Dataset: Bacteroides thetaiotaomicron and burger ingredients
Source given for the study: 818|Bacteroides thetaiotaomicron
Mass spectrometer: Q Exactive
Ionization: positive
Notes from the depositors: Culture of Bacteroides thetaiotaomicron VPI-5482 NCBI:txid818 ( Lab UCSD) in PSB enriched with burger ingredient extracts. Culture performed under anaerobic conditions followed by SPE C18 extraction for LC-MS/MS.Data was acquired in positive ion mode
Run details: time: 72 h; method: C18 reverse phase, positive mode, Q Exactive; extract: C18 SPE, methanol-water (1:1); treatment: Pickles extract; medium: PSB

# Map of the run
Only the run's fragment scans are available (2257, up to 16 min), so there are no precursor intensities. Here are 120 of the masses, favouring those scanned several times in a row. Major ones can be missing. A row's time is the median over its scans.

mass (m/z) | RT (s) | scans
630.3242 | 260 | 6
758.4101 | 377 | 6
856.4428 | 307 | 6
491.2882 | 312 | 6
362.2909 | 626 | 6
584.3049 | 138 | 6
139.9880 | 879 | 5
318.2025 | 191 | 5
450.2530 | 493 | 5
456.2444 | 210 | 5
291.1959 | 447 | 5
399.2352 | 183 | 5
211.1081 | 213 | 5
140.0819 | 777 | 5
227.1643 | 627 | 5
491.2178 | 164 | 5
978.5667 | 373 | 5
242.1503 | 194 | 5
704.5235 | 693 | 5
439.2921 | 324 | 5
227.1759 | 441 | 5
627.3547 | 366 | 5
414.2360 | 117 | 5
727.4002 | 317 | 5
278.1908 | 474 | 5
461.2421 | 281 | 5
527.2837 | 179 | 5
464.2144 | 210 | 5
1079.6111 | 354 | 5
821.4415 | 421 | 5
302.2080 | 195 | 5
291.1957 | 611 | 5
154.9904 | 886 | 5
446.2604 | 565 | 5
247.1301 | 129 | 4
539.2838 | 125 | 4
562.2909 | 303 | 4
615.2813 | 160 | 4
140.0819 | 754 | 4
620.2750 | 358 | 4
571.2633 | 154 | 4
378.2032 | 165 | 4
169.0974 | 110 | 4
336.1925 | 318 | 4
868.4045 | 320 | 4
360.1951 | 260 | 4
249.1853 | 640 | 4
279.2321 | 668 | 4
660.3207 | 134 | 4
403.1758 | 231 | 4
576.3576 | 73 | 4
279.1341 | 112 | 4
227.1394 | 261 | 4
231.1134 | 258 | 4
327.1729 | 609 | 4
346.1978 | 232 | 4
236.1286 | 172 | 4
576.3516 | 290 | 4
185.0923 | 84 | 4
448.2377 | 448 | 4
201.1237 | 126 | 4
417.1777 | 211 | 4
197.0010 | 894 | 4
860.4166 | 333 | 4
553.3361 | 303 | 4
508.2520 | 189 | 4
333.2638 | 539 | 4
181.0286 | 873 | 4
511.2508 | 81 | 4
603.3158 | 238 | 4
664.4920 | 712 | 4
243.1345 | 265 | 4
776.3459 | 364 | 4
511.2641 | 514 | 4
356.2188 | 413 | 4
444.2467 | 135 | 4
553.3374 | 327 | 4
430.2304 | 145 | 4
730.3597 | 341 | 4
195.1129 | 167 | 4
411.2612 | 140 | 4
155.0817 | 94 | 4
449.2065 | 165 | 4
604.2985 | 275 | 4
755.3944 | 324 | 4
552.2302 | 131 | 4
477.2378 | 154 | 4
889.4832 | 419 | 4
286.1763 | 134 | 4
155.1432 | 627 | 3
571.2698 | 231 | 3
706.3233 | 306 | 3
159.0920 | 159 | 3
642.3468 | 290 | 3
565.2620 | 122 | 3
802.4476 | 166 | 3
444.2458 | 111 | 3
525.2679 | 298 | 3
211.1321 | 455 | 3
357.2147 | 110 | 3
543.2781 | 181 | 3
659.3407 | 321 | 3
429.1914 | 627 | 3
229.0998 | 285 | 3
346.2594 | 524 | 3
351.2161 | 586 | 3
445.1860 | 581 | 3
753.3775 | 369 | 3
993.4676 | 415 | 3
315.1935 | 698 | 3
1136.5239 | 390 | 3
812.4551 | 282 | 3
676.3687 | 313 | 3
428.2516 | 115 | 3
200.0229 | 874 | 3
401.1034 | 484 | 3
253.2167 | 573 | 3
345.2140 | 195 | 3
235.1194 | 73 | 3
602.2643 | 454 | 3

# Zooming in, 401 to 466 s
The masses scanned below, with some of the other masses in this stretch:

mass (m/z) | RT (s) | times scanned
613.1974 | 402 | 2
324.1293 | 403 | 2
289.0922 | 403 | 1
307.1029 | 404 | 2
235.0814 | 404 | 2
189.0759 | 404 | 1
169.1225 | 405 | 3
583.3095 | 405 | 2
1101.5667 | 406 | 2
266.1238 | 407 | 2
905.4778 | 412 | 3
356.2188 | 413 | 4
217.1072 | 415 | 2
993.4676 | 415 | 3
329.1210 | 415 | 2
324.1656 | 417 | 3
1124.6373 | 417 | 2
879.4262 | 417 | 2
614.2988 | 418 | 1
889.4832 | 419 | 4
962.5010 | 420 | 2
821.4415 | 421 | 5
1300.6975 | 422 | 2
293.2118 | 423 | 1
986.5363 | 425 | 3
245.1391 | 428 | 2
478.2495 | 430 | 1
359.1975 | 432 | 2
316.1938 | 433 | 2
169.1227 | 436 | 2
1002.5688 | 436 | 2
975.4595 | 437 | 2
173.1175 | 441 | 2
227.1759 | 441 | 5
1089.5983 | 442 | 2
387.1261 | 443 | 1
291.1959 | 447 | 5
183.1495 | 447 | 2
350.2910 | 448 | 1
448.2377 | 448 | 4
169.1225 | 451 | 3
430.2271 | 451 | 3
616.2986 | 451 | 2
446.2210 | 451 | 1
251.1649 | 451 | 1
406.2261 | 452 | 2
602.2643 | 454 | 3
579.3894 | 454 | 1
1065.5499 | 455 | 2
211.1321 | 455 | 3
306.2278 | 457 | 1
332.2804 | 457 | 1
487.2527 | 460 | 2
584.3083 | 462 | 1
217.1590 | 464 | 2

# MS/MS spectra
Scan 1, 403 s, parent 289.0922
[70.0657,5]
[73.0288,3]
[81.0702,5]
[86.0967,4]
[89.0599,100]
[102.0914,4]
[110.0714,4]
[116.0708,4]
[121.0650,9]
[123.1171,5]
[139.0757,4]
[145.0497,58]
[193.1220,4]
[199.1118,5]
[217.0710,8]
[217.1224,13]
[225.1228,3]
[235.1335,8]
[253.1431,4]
Tentative composition C12H17O8+. Confidence 0.79.
Fragment ions:
  m/z 217.0710 C9H13O6+ loss of C3H4O2
  m/z 145.0497 C6H9O4+
  m/z 139.0757 C8H11O2+
  m/z 123.1171 C9H15+
  m/z 121.0650 C8H9O+
  m/z 89.0599 C4H9O2+
  m/z 81.0702 C6H9+

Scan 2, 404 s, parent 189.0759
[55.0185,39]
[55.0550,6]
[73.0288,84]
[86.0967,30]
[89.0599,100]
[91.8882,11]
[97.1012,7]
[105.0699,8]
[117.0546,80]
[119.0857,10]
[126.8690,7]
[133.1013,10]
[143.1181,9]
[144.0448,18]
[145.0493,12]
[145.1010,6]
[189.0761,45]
Fragments with one fitting formula: 119.0857 C9H11+, 117.0546 C5H9O3+, 89.0599 C4H9O2+, 73.0288 C3H5O2+, 55.0185 C3H3O+. Possible markers: 89.0599 (polyethylene glycol unit).

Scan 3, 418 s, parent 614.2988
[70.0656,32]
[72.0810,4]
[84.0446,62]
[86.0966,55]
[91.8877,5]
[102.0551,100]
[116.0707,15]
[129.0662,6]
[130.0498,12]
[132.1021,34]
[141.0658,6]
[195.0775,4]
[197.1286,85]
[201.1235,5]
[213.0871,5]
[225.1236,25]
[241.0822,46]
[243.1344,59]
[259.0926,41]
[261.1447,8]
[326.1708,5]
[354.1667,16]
Fragments with one fitting formula: 141.0658 C6H9N2O2+, 132.1021 C6H14NO2+, 130.0498 C5H8NO3+, 129.0662 C5H9N2O2+, 116.0707 C5H10NO2+, 102.0551 C4H8NO2+, 86.0966 C5H12N+, 84.0446 C4H6NO+, 70.0656 C4H8N+. Possible markers: 86.0966 (leucine or isoleucine immonium), 84.0446 (glutamate or glutamine fragment), 70.0656 (proline immonium).

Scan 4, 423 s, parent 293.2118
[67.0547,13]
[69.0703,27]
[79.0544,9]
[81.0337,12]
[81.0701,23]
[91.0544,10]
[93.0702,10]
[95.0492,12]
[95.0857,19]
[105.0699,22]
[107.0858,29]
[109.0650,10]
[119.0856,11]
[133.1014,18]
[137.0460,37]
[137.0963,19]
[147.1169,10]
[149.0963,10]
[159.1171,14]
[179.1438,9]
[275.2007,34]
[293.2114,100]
Precursor loses H2O to 275.2007. Fragments with one fitting formula: 159.1171 C12H15+, 149.0963 C10H13O+, 147.1169 C11H15+, 137.0963 C9H13O+, 133.1014 C10H13+, 119.0856 C9H11+, 109.0650 C7H9O+, 107.0858 C8H11+, 105.0699 C8H9+, 95.0857 C7H11+, 95.0492 C6H7O+, 93.0702 C7H9+, 91.0544 C7H7+, 81.0701 C6H9+, 81.0337 C5H5O+, 79.0544 C6H7+, 69.0703 C5H9+, 67.0547 C5H7+. Possible markers: 91.0544 (benzyl or tropylium).

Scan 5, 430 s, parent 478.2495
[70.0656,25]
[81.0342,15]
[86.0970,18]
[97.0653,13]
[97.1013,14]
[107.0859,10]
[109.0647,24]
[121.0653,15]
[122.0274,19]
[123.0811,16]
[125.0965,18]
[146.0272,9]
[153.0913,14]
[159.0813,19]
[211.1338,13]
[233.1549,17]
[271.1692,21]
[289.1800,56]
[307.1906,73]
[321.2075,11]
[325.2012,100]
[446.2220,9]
Fragments with one fitting formula: 153.0913 C9H13O2+, 125.0965 C8H13O+, 123.0811 C8H11O+, 121.0653 C8H9O+, 109.0647 C7H9O+, 107.0859 C8H11+, 97.1013 C7H13+, 97.0653 C6H9O+, 86.0970 C5H12N+, 81.0342 C5H5O+, 70.0656 C4H8N+. Possible markers: 86.0970 (leucine or isoleucine immonium), 70.0656 (proline immonium).

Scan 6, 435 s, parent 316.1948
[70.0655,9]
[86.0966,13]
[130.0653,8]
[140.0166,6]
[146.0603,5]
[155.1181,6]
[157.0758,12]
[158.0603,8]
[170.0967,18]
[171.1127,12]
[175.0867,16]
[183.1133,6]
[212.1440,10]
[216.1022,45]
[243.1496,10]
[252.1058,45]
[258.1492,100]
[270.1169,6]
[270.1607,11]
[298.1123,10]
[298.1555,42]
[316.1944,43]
Fragments with one fitting formula: 86.0966 C5H12N+, 70.0655 C4H8N+.

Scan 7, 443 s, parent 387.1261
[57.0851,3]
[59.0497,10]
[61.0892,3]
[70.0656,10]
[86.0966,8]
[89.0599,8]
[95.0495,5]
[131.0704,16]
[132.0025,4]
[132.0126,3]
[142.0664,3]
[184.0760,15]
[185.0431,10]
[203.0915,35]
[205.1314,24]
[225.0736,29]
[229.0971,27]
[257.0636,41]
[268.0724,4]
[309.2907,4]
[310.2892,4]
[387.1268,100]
Precursor loses C6H10O5 to 225.0736. Fragments with one fitting formula: 131.0704 C6H11O3+, 95.0495 C6H7O+, 89.0599 C4H9O2+, 86.0966 C5H12N+, 70.0656 C4H8N+, 59.0497 C3H7O+. Possible markers: 89.0599 (polyethylene glycol unit), 70.0656 (proline immonium).

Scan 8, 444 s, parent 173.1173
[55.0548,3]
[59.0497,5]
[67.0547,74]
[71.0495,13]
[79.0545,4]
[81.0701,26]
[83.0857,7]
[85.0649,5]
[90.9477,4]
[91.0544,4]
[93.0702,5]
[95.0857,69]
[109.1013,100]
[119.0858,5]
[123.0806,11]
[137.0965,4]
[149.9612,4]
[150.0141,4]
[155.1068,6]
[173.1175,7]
The ion is C9H17O3+. Confidence 1.00.
Fragment ions:
  m/z 173.1175 C9H17O3+ (precursor)
  m/z 155.1068 C9H15O2+ loss of H2O
  m/z 123.0806 C8H11O+
  m/z 119.0858 C9H11+ loss of 3 H2O
  m/z 109.1013 C8H13+ loss of CH2O2 + H2O
  m/z 95.0857 C7H11+ loss of C2H6O3
  m/z 93.0702 C7H9+
  m/z 85.0649 C5H9O+ loss of C4H8O2
  m/z 83.0857 C6H11+ loss of C3H6O3
  m/z 81.0701 C6H9+ loss of C3H8O3
  m/z 71.0495 C4H7O+
  m/z 67.0547 C5H7+
  m/z 59.0497 C3H7O+

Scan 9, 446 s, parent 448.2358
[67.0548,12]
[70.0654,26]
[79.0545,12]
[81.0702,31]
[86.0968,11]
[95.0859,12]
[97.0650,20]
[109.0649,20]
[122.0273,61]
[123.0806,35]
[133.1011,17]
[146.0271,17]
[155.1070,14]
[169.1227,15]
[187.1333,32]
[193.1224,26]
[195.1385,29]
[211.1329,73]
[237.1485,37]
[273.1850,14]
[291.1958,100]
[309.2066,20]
Ion C21H38NO7S+, likely [M+H]+ of C21H37NO7S; structure open. Confidence 0.91.
Fragment ions:
  m/z 309.2066 C18H29O4+
  m/z 291.1958 C18H27O3+
  m/z 273.1850 C18H25O2+
  m/z 237.1485 C14H21O3+
  m/z 211.1329 C12H19O3+
  m/z 195.1385 C12H19O2+
  m/z 193.1224 C12H17O2+
  m/z 187.1333 C10H19O3+
  m/z 169.1227 C10H17O2+
  m/z 155.1070 C9H15O2+
  m/z 146.0271 C5H8NO2S+
  m/z 133.1011 C10H13+
  m/z 123.0806 C8H11O+
  m/z 122.0273 C3H8NO2S+
  m/z 109.0649 C7H9O+
  m/z 97.0650 C6H9O+
  m/z 95.0859 C7H11+
  m/z 86.0968 C5H12N+
  m/z 81.0702 C6H9+
  m/z 79.0545 C6H7+
  m/z 70.0654 C4H8N+
  m/z 67.0548 C5H7+

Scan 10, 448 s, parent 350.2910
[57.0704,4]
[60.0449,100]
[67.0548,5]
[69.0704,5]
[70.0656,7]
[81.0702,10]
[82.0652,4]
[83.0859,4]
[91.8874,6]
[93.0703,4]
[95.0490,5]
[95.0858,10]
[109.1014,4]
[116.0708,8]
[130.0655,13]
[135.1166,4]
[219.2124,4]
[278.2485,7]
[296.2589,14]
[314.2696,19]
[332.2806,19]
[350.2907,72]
The ion is C18H40NO5+. Confidence 1.00.
Fragment ions:
  m/z 350.2907 C18H40NO5+ (precursor)
  m/z 332.2806 C18H38NO4+ loss of H2O
  m/z 314.2696 C18H36NO3+ loss of 2 H2O
  m/z 296.2589 C18H34NO2+ loss of 3 H2O
  m/z 278.2485 C18H32NO+
  m/z 135.1166 C10H15+
  m/z 116.0708 C5H10NO2+
  m/z 109.1014 C8H13+
  m/z 95.0858 C7H11+
  m/z 95.0490 C6H7O+
  m/z 93.0703 C7H9+
  m/z 81.0702 C6H9+
  m/z 70.0656 C4H8N+
  m/z 69.0704 C5H9+
  m/z 67.0548 C5H7+
  m/z 60.0449 C2H6NO+
  m/z 57.0704 C4H9+

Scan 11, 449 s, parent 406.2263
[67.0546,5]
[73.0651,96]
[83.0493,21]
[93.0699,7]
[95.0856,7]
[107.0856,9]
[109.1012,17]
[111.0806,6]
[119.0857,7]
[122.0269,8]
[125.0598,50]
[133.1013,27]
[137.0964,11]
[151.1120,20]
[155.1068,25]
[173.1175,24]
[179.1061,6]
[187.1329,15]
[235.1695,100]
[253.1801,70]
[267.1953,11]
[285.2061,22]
The ion is C19H36NO6S+. Confidence 0.90.
Fragment ions:
  m/z 285.2061 C16H29O4+
  m/z 267.1953 C16H27O3+
  m/z 253.1801 C15H25O3+
  m/z 235.1695 C15H23O2+
  m/z 187.1329 C10H19O3+
  m/z 179.1061 C11H15O2+
  m/z 173.1175 C9H17O3+
  m/z 155.1068 C9H15O2+
  m/z 151.1120 C10H15O+
  m/z 137.0964 C9H13O+
  m/z 133.1013 C10H13+
  m/z 125.0598 C7H9O2+
  m/z 122.0269 C3H8NO2S+
  m/z 119.0857 C9H11+
  m/z 111.0806 C7H11O+
  m/z 109.1012 C8H13+
  m/z 107.0856 C8H11+
  m/z 95.0856 C7H11+
  m/z 93.0699 C7H9+
  m/z 83.0493 C5H7O+
  m/z 73.0651 C4H9O+
  m/z 67.0546 C5H7+

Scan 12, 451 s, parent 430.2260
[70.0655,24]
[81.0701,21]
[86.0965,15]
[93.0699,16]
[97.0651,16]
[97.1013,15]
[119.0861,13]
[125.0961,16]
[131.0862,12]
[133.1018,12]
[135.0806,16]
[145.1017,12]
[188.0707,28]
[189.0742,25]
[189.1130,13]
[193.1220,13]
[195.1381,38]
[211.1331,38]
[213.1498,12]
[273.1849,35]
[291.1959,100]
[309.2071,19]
Appears at about the same time as scan 9, and together they fit one molecule, C21H37NO7S, as [M+H]+ there and [M+H-H2O]+ here. That would make the ion C21H36NO6S+.
Fragment ions:
  m/z 309.2071 C18H29O4+
  m/z 291.1959 C18H27O3+
  m/z 273.1849 C18H25O2+
  m/z 213.1498 C12H21O3+
  m/z 211.1331 C12H19O3+
  m/z 195.1381 C12H19O2+
  m/z 193.1220 C12H17O2+
  m/z 189.1130 C9H17O4+
  m/z 189.0742 C12H13S+
  m/z 188.0707 C11H10NO2+
  m/z 145.1017 C11H13+
  m/z 135.0806 C9H11O+
  m/z 133.1018 C10H13+
  m/z 131.0862 C10H11+
  m/z 125.0961 C8H13O+
  m/z 119.0861 C9H11+
  m/z 97.1013 C7H13+
  m/z 97.0651 C6H9O+
  m/z 93.0699 C7H9+
  m/z 86.0965 C5H12N+
  m/z 81.0701 C6H9+
  m/z 70.0655 C4H8N+

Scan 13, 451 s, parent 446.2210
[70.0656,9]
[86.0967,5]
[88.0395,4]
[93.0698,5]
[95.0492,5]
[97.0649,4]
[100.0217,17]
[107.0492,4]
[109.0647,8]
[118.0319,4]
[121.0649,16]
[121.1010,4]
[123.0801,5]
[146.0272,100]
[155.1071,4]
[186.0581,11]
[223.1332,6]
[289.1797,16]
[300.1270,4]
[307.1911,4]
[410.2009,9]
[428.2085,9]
Tentative composition C21H36NO7S+. Confidence 0.62.
Fragment ions:
  m/z 410.2009 C21H32NO5S+ loss of 2 H2O
  m/z 307.1911 C18H27O4+
  m/z 289.1797 C18H25O3+
  m/z 223.1332 C13H19O3+
  m/z 186.0581 C8H12NO2S+
  m/z 146.0272 C5H8NO2S+
  m/z 123.0801 C8H11O+
  m/z 121.0649 C8H9O+
  m/z 109.0647 C7H9O+
  m/z 100.0217 C4H6NS+
  m/z 95.0492 C6H7O+
  m/z 93.0698 C7H9+
  m/z 88.0395 C3H6NO2+
  m/z 86.0967 C5H12N+
  m/z 70.0656 C4H8N+

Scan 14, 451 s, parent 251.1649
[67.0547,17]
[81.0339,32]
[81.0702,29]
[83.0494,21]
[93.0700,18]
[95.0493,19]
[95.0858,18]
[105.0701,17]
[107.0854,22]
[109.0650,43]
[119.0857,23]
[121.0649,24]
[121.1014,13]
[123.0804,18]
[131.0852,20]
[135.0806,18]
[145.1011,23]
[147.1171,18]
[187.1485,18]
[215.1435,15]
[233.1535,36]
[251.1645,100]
The ion is C15H23O3+. Confidence 1.00.
Chance of each structure for C15H22O3 [M+H]+:
  11-(furan-2-yl)undec-9-enoic acid, O=C(O)CCCCCCCC=CCc1ccco1 (0.10)
  something else (0.90)
Fragment ions:
  m/z 251.1645 C15H23O3+ (precursor)
  m/z 233.1535 C15H21O2+ loss of H2O
  m/z 215.1435 C15H19O+ loss of 2 H2O
  m/z 187.1485 C14H19+ loss of CH2O2 + H2O
  m/z 147.1171 C11H15+
  m/z 145.1011 C11H13+
  m/z 135.0806 C9H11O+
  m/z 131.0852 C10H11+
  m/z 123.0804 C8H11O+
  m/z 121.1014 C9H13+
  m/z 121.0649 C8H9O+
  m/z 119.0857 C9H11+
  m/z 109.0650 C7H9O+
  m/z 107.0854 C8H11+
  m/z 105.0701 C8H9+
  m/z 95.0858 C7H11+
  m/z 95.0493 C6H7O+
  m/z 93.0700 C7H9+
  m/z 83.0494 C5H7O+
  m/z 81.0702 C6H9+
  m/z 81.0339 C5H5O+
  m/z 67.0547 C5H7+

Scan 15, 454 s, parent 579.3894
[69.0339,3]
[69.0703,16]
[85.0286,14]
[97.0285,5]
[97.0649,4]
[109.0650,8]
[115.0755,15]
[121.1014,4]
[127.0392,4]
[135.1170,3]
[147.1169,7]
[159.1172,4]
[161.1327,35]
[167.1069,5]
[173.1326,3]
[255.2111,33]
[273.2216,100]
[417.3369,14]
Tentative: Timosaponin a1 (C33H54O8, [M+H]+), C1CC2C(CCC3CC(OC4OC(CO)C(O)C(O)C4O)CCC32C)C2CC3OC4(CCC(C)CO4)C(C)C3C12C, or a close isomer.
Fragment ions:
  m/z 273.2216 C19H29O+
  m/z 255.2111 C19H27+
  m/z 173.1326 C13H17+
  m/z 161.1327 C12H17+
  m/z 159.1172 C12H15+
  m/z 147.1169 C11H15+
  m/z 127.0392 C6H7O3+
  m/z 121.1014 C9H13+
  m/z 115.0755 C6H11O2+
  m/z 97.0285 C5H5O2+
  m/z 85.0286 C4H5O2+
  m/z 69.0703 C5H9+

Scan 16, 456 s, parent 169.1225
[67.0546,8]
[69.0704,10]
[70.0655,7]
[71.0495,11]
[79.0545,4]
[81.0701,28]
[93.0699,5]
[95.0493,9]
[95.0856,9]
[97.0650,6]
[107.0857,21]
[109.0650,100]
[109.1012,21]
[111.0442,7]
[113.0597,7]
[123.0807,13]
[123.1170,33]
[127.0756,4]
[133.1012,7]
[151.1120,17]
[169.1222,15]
The ion is C10H17O2+. Confidence 1.00.
Fragment ions:
  m/z 169.1222 C10H17O2+ (precursor)
  m/z 151.1120 C10H15O+ loss of H2O
  m/z 133.1012 C10H13+ loss of 2 H2O
  m/z 123.1170 C9H15+ loss of CH2O2
  m/z 123.0807 C8H11O+ loss of C2H6O
  m/z 113.0597 C6H9O2+ loss of C4H8
  m/z 111.0442 C6H7O2+ loss of C4H10
  m/z 109.1012 C8H13+ loss of C2H4O2
  m/z 109.0650 C7H9O+ loss of C3H8O
  m/z 107.0857 C8H11+ loss of C2H6O2
  m/z 97.0650 C6H9O+ loss of C4H8O
  m/z 95.0856 C7H11+ loss of C3H6O2
  m/z 95.0493 C6H7O+ loss of C4H10O
  m/z 93.0699 C7H9+ loss of C3H8O2
  m/z 81.0701 C6H9+ loss of C4H8O2
  m/z 71.0495 C4H7O+ loss of C6H10O
  m/z 69.0704 C5H9+
  m/z 67.0546 C5H7+

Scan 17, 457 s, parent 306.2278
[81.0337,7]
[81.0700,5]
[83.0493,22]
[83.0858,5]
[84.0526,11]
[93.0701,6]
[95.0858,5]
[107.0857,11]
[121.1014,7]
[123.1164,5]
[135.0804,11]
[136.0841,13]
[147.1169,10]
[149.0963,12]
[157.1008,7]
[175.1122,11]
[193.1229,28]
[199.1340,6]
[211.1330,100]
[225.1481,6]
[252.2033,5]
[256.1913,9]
Ion C15H32NO5+, likely [M+NH4]+ of C15H28O5; structure open. Confidence 0.82.
Fragment ions:
  m/z 256.1913 C14H26NO3+
  m/z 225.1481 C13H21O3+
  m/z 211.1330 C12H19O3+
  m/z 193.1229 C12H17O2+
  m/z 175.1122 C12H15O+
  m/z 157.1008 C12H13+
  m/z 149.0963 C10H13O+
  m/z 147.1169 C11H15+
  m/z 135.0804 C9H11O+
  m/z 123.1164 C9H15+
  m/z 121.1014 C9H13+
  m/z 107.0857 C8H11+
  m/z 95.0858 C7H11+
  m/z 93.0701 C7H9+
  m/z 83.0858 C6H11+
  m/z 83.0493 C5H7O+
  m/z 81.0700 C6H9+
  m/z 81.0337 C5H5O+

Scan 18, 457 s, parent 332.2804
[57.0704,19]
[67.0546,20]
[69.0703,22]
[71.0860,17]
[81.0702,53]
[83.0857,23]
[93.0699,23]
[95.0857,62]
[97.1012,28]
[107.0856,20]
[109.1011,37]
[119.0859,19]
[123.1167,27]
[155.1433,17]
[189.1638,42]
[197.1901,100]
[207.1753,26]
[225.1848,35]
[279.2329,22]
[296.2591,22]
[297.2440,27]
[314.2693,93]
Tentative composition C18H38NO4+. Confidence 0.70.
Fragment ions:
  m/z 314.2693 C18H36NO3+ loss of H2O
  m/z 297.2440 C18H33O3+ loss of H2O + NH3
  m/z 296.2591 C18H34NO2+ loss of 2 H2O
  m/z 279.2329 C18H31O2+ loss of 2 H2O + NH3
  m/z 197.1901 C13H25O+
  m/z 155.1433 C10H19O+
  m/z 123.1167 C9H15+
  m/z 119.0859 C9H11+
  m/z 109.1011 C8H13+
  m/z 107.0856 C8H11+
  m/z 97.1012 C7H13+
  m/z 95.0857 C7H11+
  m/z 93.0699 C7H9+
  m/z 83.0857 C6H11+
  m/z 81.0702 C6H9+
  m/z 71.0860 C5H11+
  m/z 69.0703 C5H9+
  m/z 67.0546 C5H7+
  m/z 57.0704 C4H9+

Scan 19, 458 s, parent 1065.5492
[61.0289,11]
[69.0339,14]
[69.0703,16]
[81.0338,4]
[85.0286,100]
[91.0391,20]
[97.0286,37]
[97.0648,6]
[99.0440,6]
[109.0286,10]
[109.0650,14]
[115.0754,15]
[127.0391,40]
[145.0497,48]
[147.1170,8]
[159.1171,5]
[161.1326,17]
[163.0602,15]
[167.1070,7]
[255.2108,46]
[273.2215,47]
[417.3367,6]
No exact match. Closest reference: Shatavarin I, CC(CCC1(O)OC2CC3C4CCC5CC(OC6OC(CO)C(OC7OC(C)C(O)C(O)C7O)C(O)C6OC6OC(CO)C(O)C(O)C6O)CCC5(C)C4CCC3(C)C2C1C)COC1OC(CO)C(O)C(O)C1O ([M+H]+ 1067.5633), shifted by -2.0157 (-H2). (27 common, 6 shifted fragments) Ion C51H85O23+, neutral C51H84O23. The link is tentative.
Fragment ions:
  m/z 417.3367 C27H45O3+
  m/z 273.2215 C19H29O+
  m/z 255.2108 C19H27+
  m/z 167.1070 C10H15O2+
  m/z 163.0602 C6H11O5+
  m/z 161.1326 C12H17+
  m/z 159.1171 C12H15+
  m/z 147.1170 C11H15+
  m/z 145.0497 C6H9O4+
  m/z 127.0391 C6H7O3+
  m/z 115.0754 C6H11O2+
  m/z 109.0650 C7H9O+
  m/z 109.0286 C6H5O2+
  m/z 99.0440 C5H7O2+
  m/z 97.0648 C6H9O+
  m/z 97.0286 C5H5O2+
  m/z 91.0391 C3H7O3+
  m/z 85.0286 C4H5O2+
  m/z 81.0338 C5H5O+

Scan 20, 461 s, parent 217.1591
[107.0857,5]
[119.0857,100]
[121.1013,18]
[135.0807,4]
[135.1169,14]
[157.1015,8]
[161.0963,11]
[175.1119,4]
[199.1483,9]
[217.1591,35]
The ion is C15H21O+. Confidence 1.00. Likely class: Prenol lipids.
Fragment ions:
  m/z 217.1591 C15H21O+ (precursor)
  m/z 199.1483 C15H19+ loss of H2O
  m/z 175.1119 C12H15O+ loss of C3H6
  m/z 161.0963 C11H13O+ loss of C4H8
  m/z 157.1015 C12H13+ loss of C3H8O
  m/z 135.1169 C10H15+ loss of C5H6O
  m/z 135.0807 C9H11O+ loss of C6H10
  m/z 121.1013 C9H13+ loss of C6H8O
  m/z 119.0857 C9H11+ loss of C6H10O
  m/z 107.0857 C8H11+

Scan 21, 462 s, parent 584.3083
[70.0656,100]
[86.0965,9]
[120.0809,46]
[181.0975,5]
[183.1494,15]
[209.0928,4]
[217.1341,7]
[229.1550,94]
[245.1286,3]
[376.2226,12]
Ion C30H42N5O7+, likely [M+H]+ of C30H41N5O7; structure open. Confidence 0.98.
Chance of each structure for C30H41N5O7 [M+H]+:
  CCC(C)C(NC(=O)C1CCCN1C(=O)C(Cc1ccccc1)NC(=O)C1CCCN1C(=O)C1CCC(=O)N1)C(=O)O (in silico) (0.11)
  CC(C)CC(NC(=O)C1CCCN1C(=O)C(Cc1ccccc1)NC(=O)C1CCCN1C(=O)C1CCC(=O)N1)C(=O)O (in silico) (0.03)
  something else (0.86)
Fragment ions:
  m/z 376.2226 C20H30N3O4+
  m/z 229.1550 C11H21N2O3+
  m/z 217.1341 C13H17N2O+
  m/z 209.0928 C10H13N2O3+
  m/z 183.1494 C10H19N2O+
  m/z 181.0975 C9H13N2O2+
  m/z 120.0809 C8H10N+
  m/z 86.0965 C5H12N+
  m/z 70.0656 C4H8N+

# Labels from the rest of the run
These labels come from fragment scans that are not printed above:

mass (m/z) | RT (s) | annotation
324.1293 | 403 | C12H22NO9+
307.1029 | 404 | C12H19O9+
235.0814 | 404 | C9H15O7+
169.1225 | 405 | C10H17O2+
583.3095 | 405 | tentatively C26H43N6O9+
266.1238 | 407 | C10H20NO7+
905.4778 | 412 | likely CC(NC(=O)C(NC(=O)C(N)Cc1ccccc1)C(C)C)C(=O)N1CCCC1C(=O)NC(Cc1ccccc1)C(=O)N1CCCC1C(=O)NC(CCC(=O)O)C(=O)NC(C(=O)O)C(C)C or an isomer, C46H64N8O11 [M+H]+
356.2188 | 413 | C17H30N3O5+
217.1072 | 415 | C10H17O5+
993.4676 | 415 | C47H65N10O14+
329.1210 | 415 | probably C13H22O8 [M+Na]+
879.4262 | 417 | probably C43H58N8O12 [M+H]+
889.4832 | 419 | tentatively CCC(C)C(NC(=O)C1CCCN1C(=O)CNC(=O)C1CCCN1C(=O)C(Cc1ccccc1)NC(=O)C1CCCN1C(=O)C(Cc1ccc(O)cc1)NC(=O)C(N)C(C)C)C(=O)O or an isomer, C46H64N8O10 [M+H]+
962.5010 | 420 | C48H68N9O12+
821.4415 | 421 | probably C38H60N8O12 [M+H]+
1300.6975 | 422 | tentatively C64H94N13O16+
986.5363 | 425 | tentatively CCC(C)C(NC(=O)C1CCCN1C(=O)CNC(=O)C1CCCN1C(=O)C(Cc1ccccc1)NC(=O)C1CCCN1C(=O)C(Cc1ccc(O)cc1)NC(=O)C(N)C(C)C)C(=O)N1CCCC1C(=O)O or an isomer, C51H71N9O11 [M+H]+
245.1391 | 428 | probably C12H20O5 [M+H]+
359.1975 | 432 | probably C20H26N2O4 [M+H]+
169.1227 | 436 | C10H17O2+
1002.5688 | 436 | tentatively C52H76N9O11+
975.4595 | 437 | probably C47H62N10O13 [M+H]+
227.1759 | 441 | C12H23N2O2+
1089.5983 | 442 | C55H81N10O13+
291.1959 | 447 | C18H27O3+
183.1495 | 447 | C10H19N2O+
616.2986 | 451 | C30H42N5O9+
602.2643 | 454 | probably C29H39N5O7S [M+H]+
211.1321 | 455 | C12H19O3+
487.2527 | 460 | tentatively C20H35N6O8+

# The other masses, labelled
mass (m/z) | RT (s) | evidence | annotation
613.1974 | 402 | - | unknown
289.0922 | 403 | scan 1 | tentatively C12H17O8+
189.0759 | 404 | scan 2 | unknown
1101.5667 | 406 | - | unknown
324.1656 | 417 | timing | probably [M+NH4]+ of the molecule that gives 329.1210 (C13H22O8)
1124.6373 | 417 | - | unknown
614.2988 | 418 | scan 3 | unknown
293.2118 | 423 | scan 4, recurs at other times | unknown (perhaps background, or a peak's tail)
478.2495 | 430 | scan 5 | unknown
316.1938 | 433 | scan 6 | unknown
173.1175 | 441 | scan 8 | C9H17O3+
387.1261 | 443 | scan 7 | unknown
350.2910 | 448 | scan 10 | C18H40NO5+
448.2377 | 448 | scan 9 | probably C21H37NO7S [M+H]+
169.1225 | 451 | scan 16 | C10H17O2+
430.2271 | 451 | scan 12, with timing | probably [M+H-H2O]+ of the molecule that gives 448.2377 (C21H37NO7S)
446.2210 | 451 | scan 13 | tentatively C21H36NO7S+
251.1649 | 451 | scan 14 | C15H23O3+
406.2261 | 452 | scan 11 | C19H36NO6S+
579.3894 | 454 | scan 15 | tentatively Timosaponin a1 or an isomer, C33H54O8 [M+H]+
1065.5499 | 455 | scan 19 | probably C51H84O23 [M+H]+
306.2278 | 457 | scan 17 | probably C15H28O5 [M+NH4]+
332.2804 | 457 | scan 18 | tentatively C18H38NO4+
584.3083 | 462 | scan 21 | probably C30H41N5O7 [M+H]+
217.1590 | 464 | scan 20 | C15H21O+

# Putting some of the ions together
- At 415 s, 2 masses probably come from one molecule, C13H22O8: 329.1210 [M+Na]+ and 324.1656 [M+NH4]+.
- At 448 s, 2 masses probably come from one molecule, C21H37NO7S: 448.2377 [M+H]+ and 430.2271 [M+H-H2O]+.